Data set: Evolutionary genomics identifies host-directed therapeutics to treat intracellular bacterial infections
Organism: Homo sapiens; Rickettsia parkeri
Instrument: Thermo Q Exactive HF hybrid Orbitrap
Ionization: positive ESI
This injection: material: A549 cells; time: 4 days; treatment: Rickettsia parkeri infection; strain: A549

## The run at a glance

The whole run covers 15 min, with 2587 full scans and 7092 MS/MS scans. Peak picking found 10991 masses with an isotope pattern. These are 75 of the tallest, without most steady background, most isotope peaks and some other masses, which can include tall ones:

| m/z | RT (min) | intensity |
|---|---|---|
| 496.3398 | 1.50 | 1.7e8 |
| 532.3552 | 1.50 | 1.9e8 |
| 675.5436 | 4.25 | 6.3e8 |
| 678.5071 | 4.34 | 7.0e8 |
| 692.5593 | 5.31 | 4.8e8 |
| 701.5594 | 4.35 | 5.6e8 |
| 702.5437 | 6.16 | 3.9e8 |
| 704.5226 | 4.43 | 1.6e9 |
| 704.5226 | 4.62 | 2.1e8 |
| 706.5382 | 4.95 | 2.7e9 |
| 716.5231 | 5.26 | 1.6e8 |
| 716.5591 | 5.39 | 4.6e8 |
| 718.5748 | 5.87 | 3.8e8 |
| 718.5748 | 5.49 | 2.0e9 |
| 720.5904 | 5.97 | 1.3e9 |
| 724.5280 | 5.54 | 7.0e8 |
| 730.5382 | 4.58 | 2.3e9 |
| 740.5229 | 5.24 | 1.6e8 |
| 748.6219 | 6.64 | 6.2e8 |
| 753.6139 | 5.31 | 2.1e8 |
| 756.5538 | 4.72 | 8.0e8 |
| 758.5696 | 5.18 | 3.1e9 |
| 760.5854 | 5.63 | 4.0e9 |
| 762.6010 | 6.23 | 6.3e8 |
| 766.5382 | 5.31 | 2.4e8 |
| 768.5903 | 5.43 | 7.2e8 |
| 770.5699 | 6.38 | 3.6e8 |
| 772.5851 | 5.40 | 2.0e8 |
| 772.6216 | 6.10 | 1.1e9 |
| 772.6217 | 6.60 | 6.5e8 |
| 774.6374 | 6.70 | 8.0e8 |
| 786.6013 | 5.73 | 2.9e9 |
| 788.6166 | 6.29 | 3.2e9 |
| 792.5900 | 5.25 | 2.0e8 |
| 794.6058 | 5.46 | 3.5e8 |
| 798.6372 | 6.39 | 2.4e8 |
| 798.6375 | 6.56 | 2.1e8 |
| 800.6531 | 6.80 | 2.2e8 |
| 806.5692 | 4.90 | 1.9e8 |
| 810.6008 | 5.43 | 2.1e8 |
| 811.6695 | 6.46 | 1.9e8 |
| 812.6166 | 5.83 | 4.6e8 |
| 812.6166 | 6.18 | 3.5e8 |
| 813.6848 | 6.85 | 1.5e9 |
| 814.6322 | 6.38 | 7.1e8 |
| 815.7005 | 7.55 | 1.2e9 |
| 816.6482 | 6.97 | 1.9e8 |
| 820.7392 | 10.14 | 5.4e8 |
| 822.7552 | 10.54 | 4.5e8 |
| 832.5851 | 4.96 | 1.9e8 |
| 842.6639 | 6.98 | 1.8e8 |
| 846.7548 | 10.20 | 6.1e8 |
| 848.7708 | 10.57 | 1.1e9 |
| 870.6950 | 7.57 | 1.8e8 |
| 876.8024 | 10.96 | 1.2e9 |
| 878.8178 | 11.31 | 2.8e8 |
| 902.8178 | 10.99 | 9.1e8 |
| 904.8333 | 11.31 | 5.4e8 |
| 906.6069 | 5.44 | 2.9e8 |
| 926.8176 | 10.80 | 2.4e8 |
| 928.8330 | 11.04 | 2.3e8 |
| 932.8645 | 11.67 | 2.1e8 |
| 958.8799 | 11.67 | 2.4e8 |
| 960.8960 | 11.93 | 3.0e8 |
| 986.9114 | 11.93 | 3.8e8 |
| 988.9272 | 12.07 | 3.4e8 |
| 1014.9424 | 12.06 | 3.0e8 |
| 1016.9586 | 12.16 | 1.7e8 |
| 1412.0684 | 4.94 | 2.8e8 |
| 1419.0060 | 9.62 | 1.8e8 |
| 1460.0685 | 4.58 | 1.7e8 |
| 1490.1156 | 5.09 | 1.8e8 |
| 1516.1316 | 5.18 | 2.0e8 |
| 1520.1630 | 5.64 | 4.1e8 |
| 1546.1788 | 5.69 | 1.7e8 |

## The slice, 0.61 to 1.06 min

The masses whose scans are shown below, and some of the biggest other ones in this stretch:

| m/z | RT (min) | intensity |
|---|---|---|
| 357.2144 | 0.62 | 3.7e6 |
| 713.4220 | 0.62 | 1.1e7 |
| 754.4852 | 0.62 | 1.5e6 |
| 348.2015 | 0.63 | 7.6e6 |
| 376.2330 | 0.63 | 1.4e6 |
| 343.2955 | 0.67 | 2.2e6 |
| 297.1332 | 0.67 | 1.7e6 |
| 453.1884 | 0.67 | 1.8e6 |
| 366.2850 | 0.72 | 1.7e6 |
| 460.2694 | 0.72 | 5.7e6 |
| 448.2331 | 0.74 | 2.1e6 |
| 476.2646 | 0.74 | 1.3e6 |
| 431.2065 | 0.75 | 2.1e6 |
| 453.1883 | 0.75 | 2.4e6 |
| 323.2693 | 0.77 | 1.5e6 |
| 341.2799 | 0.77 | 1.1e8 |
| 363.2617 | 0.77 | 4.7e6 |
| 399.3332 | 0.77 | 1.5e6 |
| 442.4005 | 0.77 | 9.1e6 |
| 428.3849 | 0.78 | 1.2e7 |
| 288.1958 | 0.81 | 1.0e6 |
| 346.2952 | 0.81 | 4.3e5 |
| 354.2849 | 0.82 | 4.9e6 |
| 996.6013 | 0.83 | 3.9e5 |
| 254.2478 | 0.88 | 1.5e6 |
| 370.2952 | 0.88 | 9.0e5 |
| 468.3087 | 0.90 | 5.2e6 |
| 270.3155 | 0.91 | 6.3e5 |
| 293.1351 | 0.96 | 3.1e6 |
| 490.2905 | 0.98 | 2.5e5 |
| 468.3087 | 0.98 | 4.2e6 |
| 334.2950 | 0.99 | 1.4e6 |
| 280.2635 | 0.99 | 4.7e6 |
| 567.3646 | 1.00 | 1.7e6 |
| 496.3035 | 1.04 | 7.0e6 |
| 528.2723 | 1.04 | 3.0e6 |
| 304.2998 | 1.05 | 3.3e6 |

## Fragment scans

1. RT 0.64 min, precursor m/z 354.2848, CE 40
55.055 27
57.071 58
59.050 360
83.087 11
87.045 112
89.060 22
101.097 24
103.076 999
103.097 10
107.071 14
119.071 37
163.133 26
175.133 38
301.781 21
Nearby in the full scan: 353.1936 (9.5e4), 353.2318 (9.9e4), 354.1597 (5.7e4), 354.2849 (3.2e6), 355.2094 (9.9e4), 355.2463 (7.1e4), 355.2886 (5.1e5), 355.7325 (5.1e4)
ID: Likely formula C17H36O6 ([M+NH4]+, ion C17H40NO6+). Estimated probability 0.95.
Fragment ions:
57.071 = C4H9+
59.050 = C3H7O+
87.045 = C4H7O2+
103.076 = C5H11O2+
Structure candidates for C17H36O6 [M+NH4]+, most likely first:
CCCCOCCOCCOCOCCOCCOCCCC, p=0.38
something else, p=0.62

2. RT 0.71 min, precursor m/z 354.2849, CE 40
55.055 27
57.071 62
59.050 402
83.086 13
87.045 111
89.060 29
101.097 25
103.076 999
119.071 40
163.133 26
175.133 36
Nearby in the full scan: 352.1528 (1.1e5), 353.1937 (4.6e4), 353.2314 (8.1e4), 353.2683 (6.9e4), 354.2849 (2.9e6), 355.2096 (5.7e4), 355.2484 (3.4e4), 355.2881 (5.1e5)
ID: Likely formula C17H36O6 ([M+NH4]+, ion C17H40NO6+). Estimated probability 0.95.
Fragment ions:
57.071 = C4H9+
59.050 = C3H7O+
87.045 = C4H7O2+
103.076 = C5H11O2+
119.071 = C5H11O3+
Structure candidates for C17H36O6 [M+NH4]+, most likely first:
CCCCOCCOCCOCOCCOCCOCCCC, p=0.38
something else, p=0.62

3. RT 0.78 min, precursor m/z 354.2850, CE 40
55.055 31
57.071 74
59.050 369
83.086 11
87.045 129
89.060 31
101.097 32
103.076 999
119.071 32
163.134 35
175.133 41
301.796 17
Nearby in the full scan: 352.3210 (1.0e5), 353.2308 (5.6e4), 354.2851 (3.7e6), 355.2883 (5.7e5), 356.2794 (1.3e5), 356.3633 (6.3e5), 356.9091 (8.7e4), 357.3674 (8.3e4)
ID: Likely formula C17H36O6 ([M+NH4]+, ion C17H40NO6+). Estimated probability 0.95.
Fragment ions:
57.071 = C4H9+
59.050 = C3H7O+
87.045 = C4H7O2+
103.076 = C5H11O2+
175.133 = C9H19O3+
Structure candidates for C17H36O6 [M+NH4]+, most likely first:
CCCCOCCOCCOCOCCOCCOCCCC, p=0.38
something else, p=0.62

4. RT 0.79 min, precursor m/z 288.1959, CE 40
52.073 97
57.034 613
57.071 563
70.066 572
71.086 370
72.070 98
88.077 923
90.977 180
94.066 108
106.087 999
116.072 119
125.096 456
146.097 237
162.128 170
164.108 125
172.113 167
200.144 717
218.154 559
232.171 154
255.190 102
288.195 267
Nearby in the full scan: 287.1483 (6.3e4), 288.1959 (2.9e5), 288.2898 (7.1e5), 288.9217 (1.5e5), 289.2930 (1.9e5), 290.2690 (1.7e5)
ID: Ion formula C18H26NO2+; adduct and structure open. Estimated probability 0.94.
Fragment ions:
57.034 = C3H5O+
57.071 = C4H9+
70.066 = C4H8N+
71.086 = C5H11+
88.077 = C4H10NO+
94.066 = C6H8N+
106.087 = C4H12NO2+
116.072 = C5H10NO2+
125.096 = C8H13O+
146.097 = C10H12N+
162.128 = C11H16N+
164.108 = C10H14NO+
172.113 = C12H14N+
232.171 = C15H22NO+ (loss of C3H4O)
288.195 = C18H26NO2+ (precursor)

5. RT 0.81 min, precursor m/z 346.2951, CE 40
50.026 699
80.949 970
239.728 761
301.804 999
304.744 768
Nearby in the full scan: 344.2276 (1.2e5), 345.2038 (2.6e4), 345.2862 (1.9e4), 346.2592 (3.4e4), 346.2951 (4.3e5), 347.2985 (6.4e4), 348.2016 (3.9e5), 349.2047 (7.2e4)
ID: Best ion formula, uncertain: C19H40NO4+. Some main peaks are unassigned, so the spectrum may be mixed.

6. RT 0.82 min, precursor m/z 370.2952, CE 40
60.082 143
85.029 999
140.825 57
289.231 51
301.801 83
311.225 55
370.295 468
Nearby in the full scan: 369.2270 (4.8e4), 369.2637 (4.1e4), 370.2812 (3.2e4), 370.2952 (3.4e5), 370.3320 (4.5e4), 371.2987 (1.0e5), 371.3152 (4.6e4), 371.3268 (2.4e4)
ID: Fragments are those of a acylcarnitine. Mass fits CAR 14:1, C21H39NO4, as [M+H]+.
Fragment ions:
60.082 = C3H10N+
85.029 = C4H5O2+
311.225 = C18H31O4+ (loss of C3H9N)
370.295 = C21H40NO4+ (precursor)

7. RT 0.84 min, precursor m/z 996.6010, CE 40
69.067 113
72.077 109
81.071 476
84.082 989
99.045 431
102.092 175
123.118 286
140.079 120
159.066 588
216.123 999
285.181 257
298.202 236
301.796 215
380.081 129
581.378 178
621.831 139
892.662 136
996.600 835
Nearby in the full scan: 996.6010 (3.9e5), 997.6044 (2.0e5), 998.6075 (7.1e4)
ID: By mass alone: 123.118 C9H15+, 102.092 C5H12NO+, 99.045 C5H7O2+, 84.082 C5H10N+, 81.071 C6H9+. Possible markers: 84.082 (lysine or pipecolate immonium). Formula: undetermined. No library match.

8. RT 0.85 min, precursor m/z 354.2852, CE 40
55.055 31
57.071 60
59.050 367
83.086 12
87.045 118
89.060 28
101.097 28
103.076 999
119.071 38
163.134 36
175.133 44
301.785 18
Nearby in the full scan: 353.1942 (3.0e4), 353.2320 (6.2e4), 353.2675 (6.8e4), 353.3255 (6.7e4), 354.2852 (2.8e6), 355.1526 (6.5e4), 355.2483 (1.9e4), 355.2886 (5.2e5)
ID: Likely formula C17H36O6 ([M+NH4]+, ion C17H40NO6+). Estimated probability 0.95. Class: Organooxygen compounds.
Fragment ions:
57.071 = C4H9+
59.050 = C3H7O+
87.045 = C4H7O2+
103.076 = C5H11O2+
Structure candidates for C17H36O6 [M+NH4]+, most likely first:
CCCCOCCOCCOCOCCOCCOCCCC, p=0.38
something else, p=0.62

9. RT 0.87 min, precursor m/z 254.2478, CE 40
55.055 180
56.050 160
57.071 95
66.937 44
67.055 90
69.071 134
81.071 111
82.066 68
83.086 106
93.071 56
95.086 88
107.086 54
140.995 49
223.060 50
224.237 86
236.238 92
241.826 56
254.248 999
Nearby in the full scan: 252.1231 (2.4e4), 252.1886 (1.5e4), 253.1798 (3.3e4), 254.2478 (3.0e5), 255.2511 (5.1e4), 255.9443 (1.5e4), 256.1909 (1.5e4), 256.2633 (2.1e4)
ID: Ion formula C16H32NO+; adduct and structure open. Estimated probability 1.00.
Fragment ions:
55.055 = C4H7+
56.050 = C3H6N+
57.071 = C4H9+
67.055 = C5H7+
69.071 = C5H9+
81.071 = C6H9+
82.066 = C5H8N+
83.086 = C6H11+
93.071 = C7H9+
95.086 = C7H11+
107.086 = C8H11+
236.238 = C16H30N+ (loss of H2O)
254.248 = C16H32NO+ (precursor)

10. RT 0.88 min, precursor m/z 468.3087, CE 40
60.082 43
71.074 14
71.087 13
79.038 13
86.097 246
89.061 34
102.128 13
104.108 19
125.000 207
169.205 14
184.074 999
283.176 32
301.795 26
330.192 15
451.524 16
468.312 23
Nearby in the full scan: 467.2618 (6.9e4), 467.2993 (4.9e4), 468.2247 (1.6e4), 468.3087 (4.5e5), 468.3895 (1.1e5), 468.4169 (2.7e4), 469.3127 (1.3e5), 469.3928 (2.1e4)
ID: Tentative: LPC 14:0 (C22H46NO7P, [M+H]+).
Fragment ions:
60.082 = C3H10N+
71.087 = C5H11+
86.097 = C5H12N+
104.108 = C5H14NO+
125.000 = C2H6O4P+
184.074 = C5H15NO4P+
468.312 = C22H47NO7P+ (precursor)

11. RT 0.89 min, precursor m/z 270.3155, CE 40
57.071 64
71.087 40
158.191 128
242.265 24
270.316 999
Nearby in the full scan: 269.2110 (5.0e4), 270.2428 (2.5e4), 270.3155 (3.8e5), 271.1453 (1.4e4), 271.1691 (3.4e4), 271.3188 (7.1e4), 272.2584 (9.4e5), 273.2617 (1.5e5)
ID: Ion formula C18H40N+; adduct and structure open. Estimated probability 1.00.
Fragment ions:
57.071 = C4H9+
71.087 = C5H11+
158.191 = C10H24N+
270.316 = C18H40N+ (precursor)

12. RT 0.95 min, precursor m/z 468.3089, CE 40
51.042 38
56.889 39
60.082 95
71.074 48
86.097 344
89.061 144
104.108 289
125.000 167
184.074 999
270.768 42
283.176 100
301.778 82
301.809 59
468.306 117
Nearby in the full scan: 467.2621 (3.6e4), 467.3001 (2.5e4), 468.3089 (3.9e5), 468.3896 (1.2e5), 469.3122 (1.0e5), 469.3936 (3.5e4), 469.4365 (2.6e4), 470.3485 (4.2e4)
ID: Lipid: LPC 14:0 (C22H46NO7P, [M+H]+).
Fragment ions:
60.082 = C3H10N+
86.097 = C5H12N+
89.061 = C4H9O2+
104.108 = C5H14NO+
125.000 = C2H6O4P+
184.074 = C5H15NO4P+
468.306 = C22H47NO7P+ (precursor)

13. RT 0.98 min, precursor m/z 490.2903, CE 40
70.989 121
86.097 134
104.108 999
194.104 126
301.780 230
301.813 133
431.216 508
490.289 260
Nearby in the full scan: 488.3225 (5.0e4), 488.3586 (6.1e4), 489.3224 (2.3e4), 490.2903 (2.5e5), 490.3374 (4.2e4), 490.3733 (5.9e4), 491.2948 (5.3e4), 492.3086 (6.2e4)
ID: Appears at about the same time as scan 12, and the two masses fit one molecule, C22H46NO7P, as [M+H]+ there and [M+Na]+ here. Lipid LPC 14:0 (C22H46NO7P, [M+Na]+); chains and positions are not fixed. Estimated probability 0.94.
Fragment ions:
86.097 = C5H12N+
104.108 = C5H14NO+
490.289 = C22H46NNaO7P+ (precursor)

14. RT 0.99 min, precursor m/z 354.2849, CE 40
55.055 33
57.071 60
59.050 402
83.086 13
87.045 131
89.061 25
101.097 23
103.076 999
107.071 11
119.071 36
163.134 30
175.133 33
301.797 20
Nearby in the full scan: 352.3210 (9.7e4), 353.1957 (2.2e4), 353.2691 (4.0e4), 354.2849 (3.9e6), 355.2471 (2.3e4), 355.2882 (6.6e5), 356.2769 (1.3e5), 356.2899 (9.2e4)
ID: Likely formula C17H36O6 ([M+NH4]+, ion C17H40NO6+). Estimated probability 0.95.
Fragment ions:
57.071 = C4H9+
59.050 = C3H7O+
87.045 = C4H7O2+
103.076 = C5H11O2+
Structure candidates for C17H36O6 [M+NH4]+, most likely first:
CCCCOCCOCCOCOCCOCCOCCCC, p=0.38
something else, p=0.62

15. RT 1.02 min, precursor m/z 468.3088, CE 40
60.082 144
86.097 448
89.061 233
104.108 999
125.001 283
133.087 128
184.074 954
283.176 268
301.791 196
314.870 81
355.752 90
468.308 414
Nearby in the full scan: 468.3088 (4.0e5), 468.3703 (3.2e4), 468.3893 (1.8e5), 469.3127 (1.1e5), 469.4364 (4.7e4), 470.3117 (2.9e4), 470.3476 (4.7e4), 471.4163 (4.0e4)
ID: [M+H]+ of LPC 14:0, C22H46NO7P (rule-based lipid annotation).
Fragment ions:
60.082 = C3H10N+
86.097 = C5H12N+
89.061 = C4H9O2+
104.108 = C5H14NO+
125.001 = C2H6O4P+
133.087 = C6H13O3+
184.074 = C5H15NO4P+
468.308 = C22H47NO7P+ (precursor)

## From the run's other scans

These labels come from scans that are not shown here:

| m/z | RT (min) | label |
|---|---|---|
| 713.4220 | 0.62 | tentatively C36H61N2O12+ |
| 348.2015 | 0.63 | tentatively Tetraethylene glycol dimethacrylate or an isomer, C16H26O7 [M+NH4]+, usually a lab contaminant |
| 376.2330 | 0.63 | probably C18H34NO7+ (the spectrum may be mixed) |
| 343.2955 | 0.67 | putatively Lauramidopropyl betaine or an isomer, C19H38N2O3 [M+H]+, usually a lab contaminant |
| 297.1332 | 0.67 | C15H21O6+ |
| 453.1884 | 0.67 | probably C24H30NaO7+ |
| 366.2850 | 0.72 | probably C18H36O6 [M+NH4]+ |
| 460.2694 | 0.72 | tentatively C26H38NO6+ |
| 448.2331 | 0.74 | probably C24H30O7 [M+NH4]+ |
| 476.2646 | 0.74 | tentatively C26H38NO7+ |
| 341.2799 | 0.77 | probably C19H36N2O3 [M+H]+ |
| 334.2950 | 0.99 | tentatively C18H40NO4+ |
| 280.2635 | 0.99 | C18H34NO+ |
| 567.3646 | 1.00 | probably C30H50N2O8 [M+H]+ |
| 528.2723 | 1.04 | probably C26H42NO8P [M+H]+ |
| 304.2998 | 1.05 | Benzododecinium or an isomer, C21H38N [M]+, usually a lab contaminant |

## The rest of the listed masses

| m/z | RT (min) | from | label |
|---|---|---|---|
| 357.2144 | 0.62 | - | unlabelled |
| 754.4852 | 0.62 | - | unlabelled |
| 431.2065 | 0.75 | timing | probably [M+H]+ of the molecule that gives 448.2331 (C24H30O7) |
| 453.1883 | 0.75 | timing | probably [M+Na]+ of the molecule that gives 448.2331 (C24H30O7) |
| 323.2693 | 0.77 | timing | probably [M+H-H2O]+ of the molecule that gives 341.2799 (C19H36N2O3) |
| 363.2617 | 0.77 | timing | probably [M+Na]+ of the molecule that gives 341.2799 (C19H36N2O3) |
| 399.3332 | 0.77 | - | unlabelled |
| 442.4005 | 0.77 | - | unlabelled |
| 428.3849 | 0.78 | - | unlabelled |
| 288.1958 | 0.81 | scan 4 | C18H26NO2+ |
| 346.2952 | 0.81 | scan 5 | tentatively C19H40NO4+ (the spectrum may be mixed) |
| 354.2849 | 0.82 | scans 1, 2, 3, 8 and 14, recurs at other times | probably C17H36O6 [M+NH4]+ (perhaps background, or a peak's tail) |
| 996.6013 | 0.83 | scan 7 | unlabelled |
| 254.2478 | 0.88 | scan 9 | C16H32NO+ |
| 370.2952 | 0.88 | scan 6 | CAR 14:1, C21H39NO4 [M+H]+ |
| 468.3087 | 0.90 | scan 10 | tentatively LPC 14:0 or an isomer, C22H46NO7P [M+H]+ |
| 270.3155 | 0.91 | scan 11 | C18H40N+ |
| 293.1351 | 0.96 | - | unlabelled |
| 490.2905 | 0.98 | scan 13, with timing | probably [M+Na]+ of the molecule that gives 468.3087 (LPC 14:0) |
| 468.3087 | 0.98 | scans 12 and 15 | LPC 14:0, C22H46NO7P [M+H]+ |
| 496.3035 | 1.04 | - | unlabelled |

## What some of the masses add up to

- At 0.74 min, 3 masses probably come from one molecule, C24H30O7: 448.2331 [M+NH4]+, 431.2065 [M+H]+ and 453.1883 [M+Na]+.
- At 0.77 min, 3 masses probably come from one molecule, C19H36N2O3: 341.2799 [M+H]+, 363.2617 [M+Na]+ and 323.2693 [M+H-H2O]+.
- At 0.98 min, 2 masses probably come from one molecule, LPC 14:0 (C22H46NO7P): 468.3087 [M+H]+ and 490.2905 [M+Na]+.